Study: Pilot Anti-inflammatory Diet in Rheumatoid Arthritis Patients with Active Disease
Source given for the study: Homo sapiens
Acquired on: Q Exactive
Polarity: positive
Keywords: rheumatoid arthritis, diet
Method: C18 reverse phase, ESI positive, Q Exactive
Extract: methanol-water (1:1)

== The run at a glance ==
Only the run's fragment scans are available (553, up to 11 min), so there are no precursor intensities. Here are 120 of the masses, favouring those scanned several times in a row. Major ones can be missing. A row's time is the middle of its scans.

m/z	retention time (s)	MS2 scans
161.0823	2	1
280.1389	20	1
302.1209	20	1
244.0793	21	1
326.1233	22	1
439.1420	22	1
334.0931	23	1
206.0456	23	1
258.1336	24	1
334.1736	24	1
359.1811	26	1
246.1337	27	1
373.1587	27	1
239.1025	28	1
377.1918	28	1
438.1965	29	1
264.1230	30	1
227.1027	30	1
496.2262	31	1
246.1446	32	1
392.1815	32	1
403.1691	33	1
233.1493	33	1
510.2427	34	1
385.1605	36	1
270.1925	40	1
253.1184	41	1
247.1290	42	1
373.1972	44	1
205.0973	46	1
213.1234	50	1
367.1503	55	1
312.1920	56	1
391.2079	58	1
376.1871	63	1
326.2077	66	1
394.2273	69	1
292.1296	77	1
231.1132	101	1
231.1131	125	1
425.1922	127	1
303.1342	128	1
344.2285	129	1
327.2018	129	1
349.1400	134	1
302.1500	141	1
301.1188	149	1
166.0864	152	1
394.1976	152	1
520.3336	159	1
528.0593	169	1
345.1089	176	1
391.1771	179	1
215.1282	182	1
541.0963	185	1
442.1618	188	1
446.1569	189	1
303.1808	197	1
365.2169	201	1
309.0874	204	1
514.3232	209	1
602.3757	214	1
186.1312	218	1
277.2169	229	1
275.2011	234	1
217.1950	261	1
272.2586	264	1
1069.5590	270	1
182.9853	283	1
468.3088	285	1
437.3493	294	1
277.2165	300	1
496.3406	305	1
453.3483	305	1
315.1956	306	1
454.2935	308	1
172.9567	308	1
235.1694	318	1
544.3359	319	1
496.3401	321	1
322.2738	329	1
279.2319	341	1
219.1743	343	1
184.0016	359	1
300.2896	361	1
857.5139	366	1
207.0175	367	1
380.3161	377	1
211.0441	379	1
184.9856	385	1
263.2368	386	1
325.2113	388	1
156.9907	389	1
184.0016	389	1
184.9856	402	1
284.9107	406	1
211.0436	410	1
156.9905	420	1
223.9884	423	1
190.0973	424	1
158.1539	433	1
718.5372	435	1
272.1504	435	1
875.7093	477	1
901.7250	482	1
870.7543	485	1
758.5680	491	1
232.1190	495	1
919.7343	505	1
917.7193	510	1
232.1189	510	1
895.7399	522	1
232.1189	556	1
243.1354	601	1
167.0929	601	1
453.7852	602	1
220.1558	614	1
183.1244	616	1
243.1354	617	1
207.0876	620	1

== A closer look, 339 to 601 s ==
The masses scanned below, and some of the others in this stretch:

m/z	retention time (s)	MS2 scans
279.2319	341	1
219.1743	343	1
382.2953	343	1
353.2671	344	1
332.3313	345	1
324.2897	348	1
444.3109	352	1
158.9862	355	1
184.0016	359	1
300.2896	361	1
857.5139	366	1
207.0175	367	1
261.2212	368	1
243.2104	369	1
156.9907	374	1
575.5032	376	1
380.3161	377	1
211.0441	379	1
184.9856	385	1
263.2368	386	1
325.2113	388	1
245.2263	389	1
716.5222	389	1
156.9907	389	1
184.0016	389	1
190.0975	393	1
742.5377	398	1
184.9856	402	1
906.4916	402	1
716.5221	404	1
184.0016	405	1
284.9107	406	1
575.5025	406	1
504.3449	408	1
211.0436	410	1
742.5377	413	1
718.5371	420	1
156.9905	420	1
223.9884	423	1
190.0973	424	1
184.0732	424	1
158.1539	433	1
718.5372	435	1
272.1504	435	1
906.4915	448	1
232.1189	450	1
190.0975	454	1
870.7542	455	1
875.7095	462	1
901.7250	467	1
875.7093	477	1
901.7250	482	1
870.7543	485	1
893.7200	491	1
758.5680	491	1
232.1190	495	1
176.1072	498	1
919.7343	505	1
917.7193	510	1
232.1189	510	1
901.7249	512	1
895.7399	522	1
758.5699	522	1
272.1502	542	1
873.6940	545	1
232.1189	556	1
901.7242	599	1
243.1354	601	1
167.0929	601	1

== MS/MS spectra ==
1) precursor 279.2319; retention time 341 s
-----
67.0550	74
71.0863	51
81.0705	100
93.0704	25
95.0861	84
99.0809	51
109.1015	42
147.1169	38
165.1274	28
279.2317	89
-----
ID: Composition C18H31O2+; not identified further. Likely class: Fatty Acyls.
Peak assignments:
  m/z 279.2317 C18H31O2+ (precursor)
  m/z 165.1274 C11H17O+
  m/z 147.1169 C11H15+
  m/z 109.1015 C8H13+
  m/z 99.0809 C6H11O+
  m/z 95.0861 C7H11+
  m/z 93.0704 C7H9+
  m/z 81.0705 C6H9+
  m/z 71.0863 C5H11+
  m/z 67.0550 C5H7+

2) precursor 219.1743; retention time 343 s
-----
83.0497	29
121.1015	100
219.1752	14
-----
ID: Composition C15H23O+; not identified further. Likely class: Prenol lipids.
Peak assignments:
  m/z 219.1752 C15H23O+ (precursor)
  m/z 121.1015 C9H13+ loss of C6H10O
  m/z 83.0497 C5H7O+
Possible structures for C15H22O [M+H]+ (probability):
  30% Curlone, C=C1C=CC(C(C)CC(=O)C=C(C)C)CC1
  70% not listed

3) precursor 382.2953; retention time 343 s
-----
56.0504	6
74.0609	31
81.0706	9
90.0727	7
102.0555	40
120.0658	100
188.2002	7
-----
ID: Composition C22H40NO4+; not identified further.
Peak assignments:
  m/z 188.2002 C11H26NO+
  m/z 120.0658 C4H10NO3+
  m/z 102.0555 C4H8NO2+
  m/z 81.0706 C6H9+
  m/z 74.0609 C3H8NO+
  m/z 56.0504 C3H6N+

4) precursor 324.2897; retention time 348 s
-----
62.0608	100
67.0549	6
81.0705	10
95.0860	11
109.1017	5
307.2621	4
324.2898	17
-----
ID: Lipid NAE 18:2 (C20H37NO2, [M+H]+); chains and positions are not fixed.
Peak assignments:
  m/z 324.2898 C20H38NO2+ (precursor)
  m/z 109.1017 C8H13+
  m/z 95.0860 C7H11+
  m/z 81.0705 C6H9+
  m/z 67.0549 C5H7+
  m/z 62.0608 C2H8NO+

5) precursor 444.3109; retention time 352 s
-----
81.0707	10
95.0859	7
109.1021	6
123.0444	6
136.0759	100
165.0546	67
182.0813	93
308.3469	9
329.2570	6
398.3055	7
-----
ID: Level 3: C27H41NO4 | [M+H]+ | FA 18:2 amide of tyrosine or isomer. Compound class: N-acyl amide.
Peak assignments:
  m/z 182.0813 C9H12NO3+
  m/z 165.0546 C9H9O3+
  m/z 136.0759 C8H10NO+
  m/z 123.0444 C7H7O2+
  m/z 109.1021 C8H13+
  m/z 95.0859 C7H11+
  m/z 81.0707 C6H9+

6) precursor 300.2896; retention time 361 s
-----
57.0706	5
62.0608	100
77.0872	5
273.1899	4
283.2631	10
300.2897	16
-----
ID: [M+H]+ of NAE 16:0, C18H37NO2 (rule-based lipid annotation). Branching and the place of the chain on the backbone are not determined.
Peak assignments:
  m/z 300.2897 C18H38NO2+ (precursor)
  m/z 283.2631 C18H35O2+ loss of NH3
  m/z 62.0608 C2H8NO+
  m/z 57.0706 C4H9+

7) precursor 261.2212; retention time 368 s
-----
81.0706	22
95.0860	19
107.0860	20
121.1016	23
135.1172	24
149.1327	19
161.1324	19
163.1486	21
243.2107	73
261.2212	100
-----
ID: Composition C18H29O+; not identified further.
Peak assignments:
  m/z 261.2212 C18H29O+ (precursor)
  m/z 243.2107 C18H27+ loss of H2O
  m/z 163.1486 C12H19+ loss of C6H10O
  m/z 161.1324 C12H17+
  m/z 149.1327 C11H17+
  m/z 135.1172 C10H15+
  m/z 121.1016 C9H13+
  m/z 107.0860 C8H11+
  m/z 95.0860 C7H11+
  m/z 81.0706 C6H9+

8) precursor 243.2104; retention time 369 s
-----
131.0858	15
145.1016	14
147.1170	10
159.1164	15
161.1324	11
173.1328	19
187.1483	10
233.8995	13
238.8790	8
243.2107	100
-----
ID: Composition C18H27+; not identified further. Another ion of the same compound would help confirm this.
Peak assignments:
  m/z 243.2107 C18H27+ (precursor)
  m/z 187.1483 C14H19+ loss of C4H8
  m/z 173.1328 C13H17+ loss of C5H10
  m/z 161.1324 C12H17+ loss of C6H10
  m/z 159.1164 C12H15+ loss of C6H12
  m/z 147.1170 C11H15+ loss of C7H12
  m/z 145.1016 C11H13+ loss of C7H14
  m/z 131.0858 C10H11+

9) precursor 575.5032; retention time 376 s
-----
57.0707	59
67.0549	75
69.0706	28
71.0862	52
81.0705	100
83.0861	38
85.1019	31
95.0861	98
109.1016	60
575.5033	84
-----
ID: Ion C37H67O4+, likely [M+H-H2O]+ of C37H68O5; structure open. Likely class: Glycerolipids.
Peak assignments:
  m/z 575.5033 C37H67O4+ (precursor)
  m/z 109.1016 C8H13+
  m/z 95.0861 C7H11+
  m/z 85.1019 C6H13+
  m/z 83.0861 C6H11+
  m/z 81.0705 C6H9+
  m/z 71.0862 C5H11+
  m/z 69.0706 C5H9+
  m/z 67.0549 C5H7+
  m/z 57.0707 C4H9+

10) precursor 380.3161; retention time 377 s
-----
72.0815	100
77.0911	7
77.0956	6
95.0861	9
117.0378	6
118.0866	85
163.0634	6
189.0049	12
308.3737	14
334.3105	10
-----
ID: Ion C23H42NO3+, likely [M+H]+ of C23H41NO3; structure open. Likely class: Carboxylic acids and derivatives.
Peak assignments:
  m/z 334.3105 C22H40NO+ loss of CH2O2
  m/z 118.0866 C5H12NO2+
  m/z 95.0861 C7H11+
  m/z 72.0815 C4H10N+

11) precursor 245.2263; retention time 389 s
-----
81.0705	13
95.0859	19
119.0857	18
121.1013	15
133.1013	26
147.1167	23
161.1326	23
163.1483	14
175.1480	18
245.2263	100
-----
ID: Composition C18H29+; not identified further.
Peak assignments:
  m/z 245.2263 C18H29+ (precursor)
  m/z 175.1480 C13H19+ loss of C5H10
  m/z 163.1483 C12H19+ loss of C6H10
  m/z 161.1326 C12H17+ loss of C6H12
  m/z 147.1167 C11H15+ loss of C7H14
  m/z 133.1013 C10H13+
  m/z 121.1013 C9H13+
  m/z 119.0857 C9H11+
  m/z 95.0859 C7H11+
  m/z 81.0705 C6H9+

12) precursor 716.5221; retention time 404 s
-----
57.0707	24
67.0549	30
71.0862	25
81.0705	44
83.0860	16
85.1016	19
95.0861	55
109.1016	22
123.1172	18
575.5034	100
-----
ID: phosphatidylethanolamine; PE 34:2; C39H74NO8P; [M+H]+.
Peak assignments:
  m/z 575.5034 C37H67O4+
  m/z 123.1172 C9H15+
  m/z 109.1016 C8H13+
  m/z 95.0861 C7H11+
  m/z 85.1016 C6H13+
  m/z 83.0860 C6H11+
  m/z 81.0705 C6H9+
  m/z 71.0862 C5H11+
  m/z 67.0549 C5H7+
  m/z 57.0707 C4H9+

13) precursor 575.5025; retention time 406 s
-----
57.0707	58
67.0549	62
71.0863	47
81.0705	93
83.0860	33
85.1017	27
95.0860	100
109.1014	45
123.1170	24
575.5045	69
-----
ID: Composition C37H67O4+; not identified further. Likely class: Glycerolipids.
Peak assignments:
  m/z 575.5045 C37H67O4+ (precursor)
  m/z 123.1170 C9H15+
  m/z 109.1014 C8H13+
  m/z 95.0860 C7H11+
  m/z 85.1017 C6H13+
  m/z 83.0860 C6H11+
  m/z 81.0705 C6H9+
  m/z 71.0863 C5H11+
  m/z 67.0549 C5H7+
  m/z 57.0707 C4H9+

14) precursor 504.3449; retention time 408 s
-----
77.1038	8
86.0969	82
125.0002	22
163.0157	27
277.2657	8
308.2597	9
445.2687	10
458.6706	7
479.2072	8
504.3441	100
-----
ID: Composition C26H51NO6P+; not identified further. Likely class: Glycerophospholipids.
Peak assignments:
  m/z 504.3441 C26H51NO6P+ (precursor)
  m/z 308.2597 C19H34NO2+
  m/z 163.0157 C5H8O4P+
  m/z 125.0002 C2H6O4P+
  m/z 86.0969 C5H12N+

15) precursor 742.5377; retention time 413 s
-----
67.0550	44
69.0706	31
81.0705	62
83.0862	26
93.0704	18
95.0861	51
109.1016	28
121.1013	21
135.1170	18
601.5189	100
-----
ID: Lipid: PE 36:3 (C41H76NO8P, [M+H]+). Only the total of carbons and double bonds is known.
Peak assignments:
  m/z 601.5189 C39H69O4+
  m/z 135.1170 C10H15+
  m/z 121.1013 C9H13+
  m/z 109.1016 C8H13+
  m/z 95.0861 C7H11+
  m/z 93.0704 C7H9+
  m/z 83.0862 C6H11+
  m/z 81.0705 C6H9+
  m/z 69.0706 C5H9+
  m/z 67.0550 C5H7+

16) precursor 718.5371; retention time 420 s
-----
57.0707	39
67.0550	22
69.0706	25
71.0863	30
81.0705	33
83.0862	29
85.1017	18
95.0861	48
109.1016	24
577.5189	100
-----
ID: Lipid: PE 34:1 (C39H76NO8P, [M+H]+).
Peak assignments:
  m/z 577.5189 C37H69O4+
  m/z 109.1016 C8H13+
  m/z 95.0861 C7H11+
  m/z 85.1017 C6H13+
  m/z 83.0862 C6H11+
  m/z 81.0705 C6H9+
  m/z 71.0863 C5H11+
  m/z 69.0706 C5H9+
  m/z 67.0550 C5H7+
  m/z 57.0707 C4H9+

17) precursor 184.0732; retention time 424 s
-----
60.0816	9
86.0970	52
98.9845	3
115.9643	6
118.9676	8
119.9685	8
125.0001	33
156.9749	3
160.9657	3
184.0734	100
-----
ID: Composition C5H15NO4P+; not identified further. Likely class: Organonitrogen compounds.
Peak assignments:
  m/z 184.0734 C5H15NO4P+ (precursor)
  m/z 125.0001 C2H6O4P+ loss of C3H9N
  m/z 98.9845 H4O4P+ loss of C5H11N
  m/z 86.0970 C5H12N+ loss of H3PO4
  m/z 60.0816 C3H10N+

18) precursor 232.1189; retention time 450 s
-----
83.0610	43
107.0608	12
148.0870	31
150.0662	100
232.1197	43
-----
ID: Ion C11H14N5O+, likely [M+H]+ of C11H13N5O; structure open. A better scan would help confirm this.
Peak assignments:
  m/z 232.1197 C11H14N5O+ (precursor)
  m/z 150.0662 C7H8N3O+ loss of C4H6N2
  m/z 148.0870 C8H10N3+ loss of C3H4N2O
  m/z 107.0608 C6H7N2+
  m/z 83.0610 C4H7N2+

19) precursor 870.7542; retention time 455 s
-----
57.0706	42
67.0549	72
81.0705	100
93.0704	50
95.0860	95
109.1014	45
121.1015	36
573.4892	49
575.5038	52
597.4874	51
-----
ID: triacylglycerol; TG 52:5; C55H96O6; [M+NH4]+. Sum composition; the individual chains are not resolved.
Peak assignments:
  m/z 597.4874 C39H65O4+
  m/z 575.5038 C37H67O4+
  m/z 573.4892 C37H65O4+
  m/z 121.1015 C9H13+
  m/z 109.1014 C8H13+
  m/z 95.0860 C7H11+
  m/z 93.0704 C7H9+
  m/z 81.0705 C6H9+
  m/z 67.0549 C5H7+
  m/z 57.0706 C4H9+

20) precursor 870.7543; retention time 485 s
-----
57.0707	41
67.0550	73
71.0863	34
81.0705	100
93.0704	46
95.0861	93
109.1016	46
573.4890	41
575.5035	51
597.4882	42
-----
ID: triacylglycerol; TG 52:5; C55H96O6; [M+NH4]+. Only the total of carbons and double bonds is known.
Peak assignments:
  m/z 597.4882 C39H65O4+
  m/z 575.5035 C37H67O4+
  m/z 573.4890 C37H65O4+
  m/z 109.1016 C8H13+
  m/z 95.0861 C7H11+
  m/z 93.0704 C7H9+
  m/z 81.0705 C6H9+
  m/z 71.0863 C5H11+
  m/z 67.0550 C5H7+
  m/z 57.0707 C4H9+

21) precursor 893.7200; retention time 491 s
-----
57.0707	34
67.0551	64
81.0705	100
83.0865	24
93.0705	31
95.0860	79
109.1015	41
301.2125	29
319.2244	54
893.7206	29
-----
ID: Tentative composition C55H98NaO7+.
Peak assignments:
  m/z 893.7206 C55H98NaO7+ (precursor)
  m/z 319.2244 C18H32NaO3+
  m/z 109.1015 C8H13+
  m/z 95.0860 C7H11+
  m/z 93.0705 C7H9+
  m/z 83.0865 C6H11+
  m/z 81.0705 C6H9+
  m/z 67.0551 C5H7+
  m/z 57.0707 C4H9+

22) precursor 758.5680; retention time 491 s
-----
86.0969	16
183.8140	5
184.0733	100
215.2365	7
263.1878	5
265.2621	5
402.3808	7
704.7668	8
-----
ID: Level 3: PC 34:2 | C42H80NO8P | [M+H]+.
Peak assignments:
  m/z 215.2365 C14H31O+
  m/z 184.0733 C5H15NO4P+
  m/z 86.0969 C5H12N+

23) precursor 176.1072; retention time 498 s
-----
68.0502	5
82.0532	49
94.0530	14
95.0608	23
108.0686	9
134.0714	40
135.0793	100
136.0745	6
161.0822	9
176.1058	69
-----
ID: Tentative composition C11H14NO+. This spectrum alone may not be enough to confirm it.

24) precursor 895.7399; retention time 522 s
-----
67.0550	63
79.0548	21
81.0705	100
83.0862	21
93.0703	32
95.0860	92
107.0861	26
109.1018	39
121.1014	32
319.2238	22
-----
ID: Low-mass fragments fit 121.1014 C9H13+, 109.1018 C8H13+, 107.0861 C8H11+, 95.0860 C7H11+, 93.0703 C7H9+, 83.0862 C6H11+, 81.0705 C6H9+, 79.0548 C6H7+, 67.0550 C5H7+.

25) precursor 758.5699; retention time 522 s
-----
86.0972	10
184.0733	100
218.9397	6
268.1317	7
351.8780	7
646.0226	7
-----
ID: Lipid: PC 34:2 (C42H80NO8P, [M+H]+). Only the total of carbons and double bonds is known.
Peak assignments:
  m/z 268.1317 C10H23NO5P+
  m/z 184.0733 C5H15NO4P+
  m/z 86.0972 C5H12N+

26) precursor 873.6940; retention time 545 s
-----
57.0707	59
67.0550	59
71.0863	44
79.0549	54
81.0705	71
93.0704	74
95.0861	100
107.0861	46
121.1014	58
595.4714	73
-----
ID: Tentative composition C55H94NaO6+.
Peak assignments:
  m/z 121.1014 C9H13+
  m/z 107.0861 C8H11+
  m/z 95.0861 C7H11+
  m/z 93.0704 C7H9+
  m/z 81.0705 C6H9+
  m/z 79.0549 C6H7+
  m/z 71.0863 C5H11+
  m/z 67.0550 C5H7+
  m/z 57.0707 C4H9+

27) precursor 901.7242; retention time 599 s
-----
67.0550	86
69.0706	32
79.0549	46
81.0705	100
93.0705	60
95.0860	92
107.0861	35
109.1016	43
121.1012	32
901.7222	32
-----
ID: Tentative composition C57H98NaO6+.
Peak assignments:
  m/z 901.7222 C57H98NaO6+ (precursor)
  m/z 121.1012 C9H13+
  m/z 109.1016 C8H13+
  m/z 107.0861 C8H11+
  m/z 95.0860 C7H11+
  m/z 93.0705 C7H9+
  m/z 81.0705 C6H9+
  m/z 79.0549 C6H7+
  m/z 69.0706 C5H9+
  m/z 67.0550 C5H7+

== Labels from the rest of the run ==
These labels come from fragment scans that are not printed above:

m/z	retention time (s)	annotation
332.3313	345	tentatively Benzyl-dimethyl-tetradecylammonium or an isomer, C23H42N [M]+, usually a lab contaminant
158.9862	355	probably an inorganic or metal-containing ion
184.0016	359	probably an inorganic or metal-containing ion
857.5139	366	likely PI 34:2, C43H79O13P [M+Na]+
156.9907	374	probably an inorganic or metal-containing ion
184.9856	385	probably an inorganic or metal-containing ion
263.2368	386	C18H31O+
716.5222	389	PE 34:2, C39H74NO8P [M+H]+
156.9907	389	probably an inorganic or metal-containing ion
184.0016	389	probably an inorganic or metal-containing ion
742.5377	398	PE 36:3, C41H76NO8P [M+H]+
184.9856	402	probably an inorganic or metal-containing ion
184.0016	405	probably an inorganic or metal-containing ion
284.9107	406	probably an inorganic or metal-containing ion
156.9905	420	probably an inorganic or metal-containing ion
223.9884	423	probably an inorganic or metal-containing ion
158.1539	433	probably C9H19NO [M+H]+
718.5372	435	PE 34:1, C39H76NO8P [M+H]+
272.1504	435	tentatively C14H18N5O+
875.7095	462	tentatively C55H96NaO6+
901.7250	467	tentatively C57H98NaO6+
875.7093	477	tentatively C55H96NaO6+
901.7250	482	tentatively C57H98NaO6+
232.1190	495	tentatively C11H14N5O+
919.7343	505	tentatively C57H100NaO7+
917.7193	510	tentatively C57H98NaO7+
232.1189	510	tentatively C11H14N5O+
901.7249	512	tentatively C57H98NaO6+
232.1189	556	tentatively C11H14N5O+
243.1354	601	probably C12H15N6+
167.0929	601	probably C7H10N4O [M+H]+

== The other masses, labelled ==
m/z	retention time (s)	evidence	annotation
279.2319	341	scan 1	C18H31O2+
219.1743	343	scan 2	C15H23O+
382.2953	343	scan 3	C22H40NO4+
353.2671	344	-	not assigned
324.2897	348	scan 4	NAE 18:2, C20H37NO2 [M+H]+
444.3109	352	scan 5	tentatively FA 18:2 amide of tyrosine or an isomer, C27H41NO4 [M+H]+
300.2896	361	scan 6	NAE 16:0, C18H37NO2 [M+H]+
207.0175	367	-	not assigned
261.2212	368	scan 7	C18H29O+
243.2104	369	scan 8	probably C18H27+
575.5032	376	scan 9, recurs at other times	probably C37H68O5 [M+H-H2O]+ (perhaps background, or a peak's tail)
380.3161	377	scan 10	probably C23H41NO3 [M+H]+
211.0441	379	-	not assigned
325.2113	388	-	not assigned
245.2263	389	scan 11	C18H29+
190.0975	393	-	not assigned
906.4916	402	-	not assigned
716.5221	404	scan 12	PE 34:2, C39H74NO8P [M+H]+
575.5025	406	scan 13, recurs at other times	C37H67O4+ (perhaps background, or a peak's tail)
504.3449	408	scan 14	C26H51NO6P+
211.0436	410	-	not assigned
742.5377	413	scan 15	PE 36:3, C41H76NO8P [M+H]+
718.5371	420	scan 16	PE 34:1, C39H76NO8P [M+H]+
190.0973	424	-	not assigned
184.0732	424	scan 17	C5H15NO4P+
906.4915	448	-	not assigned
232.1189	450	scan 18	probably C11H13N5O [M+H]+
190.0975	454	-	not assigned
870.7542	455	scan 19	TG 52:5, C55H96O6 [M+NH4]+
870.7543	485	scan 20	TG 52:5, C55H96O6 [M+NH4]+
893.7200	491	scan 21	tentatively C55H98NaO7+
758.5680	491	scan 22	PC 34:2, C42H80NO8P [M+H]+
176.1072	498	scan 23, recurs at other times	tentatively C11H14NO+ (perhaps background, or a peak's tail)
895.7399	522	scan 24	not assigned
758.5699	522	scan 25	PC 34:2, C42H80NO8P [M+H]+
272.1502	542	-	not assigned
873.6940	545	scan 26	tentatively C55H94NaO6+
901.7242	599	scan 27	tentatively C57H98NaO6+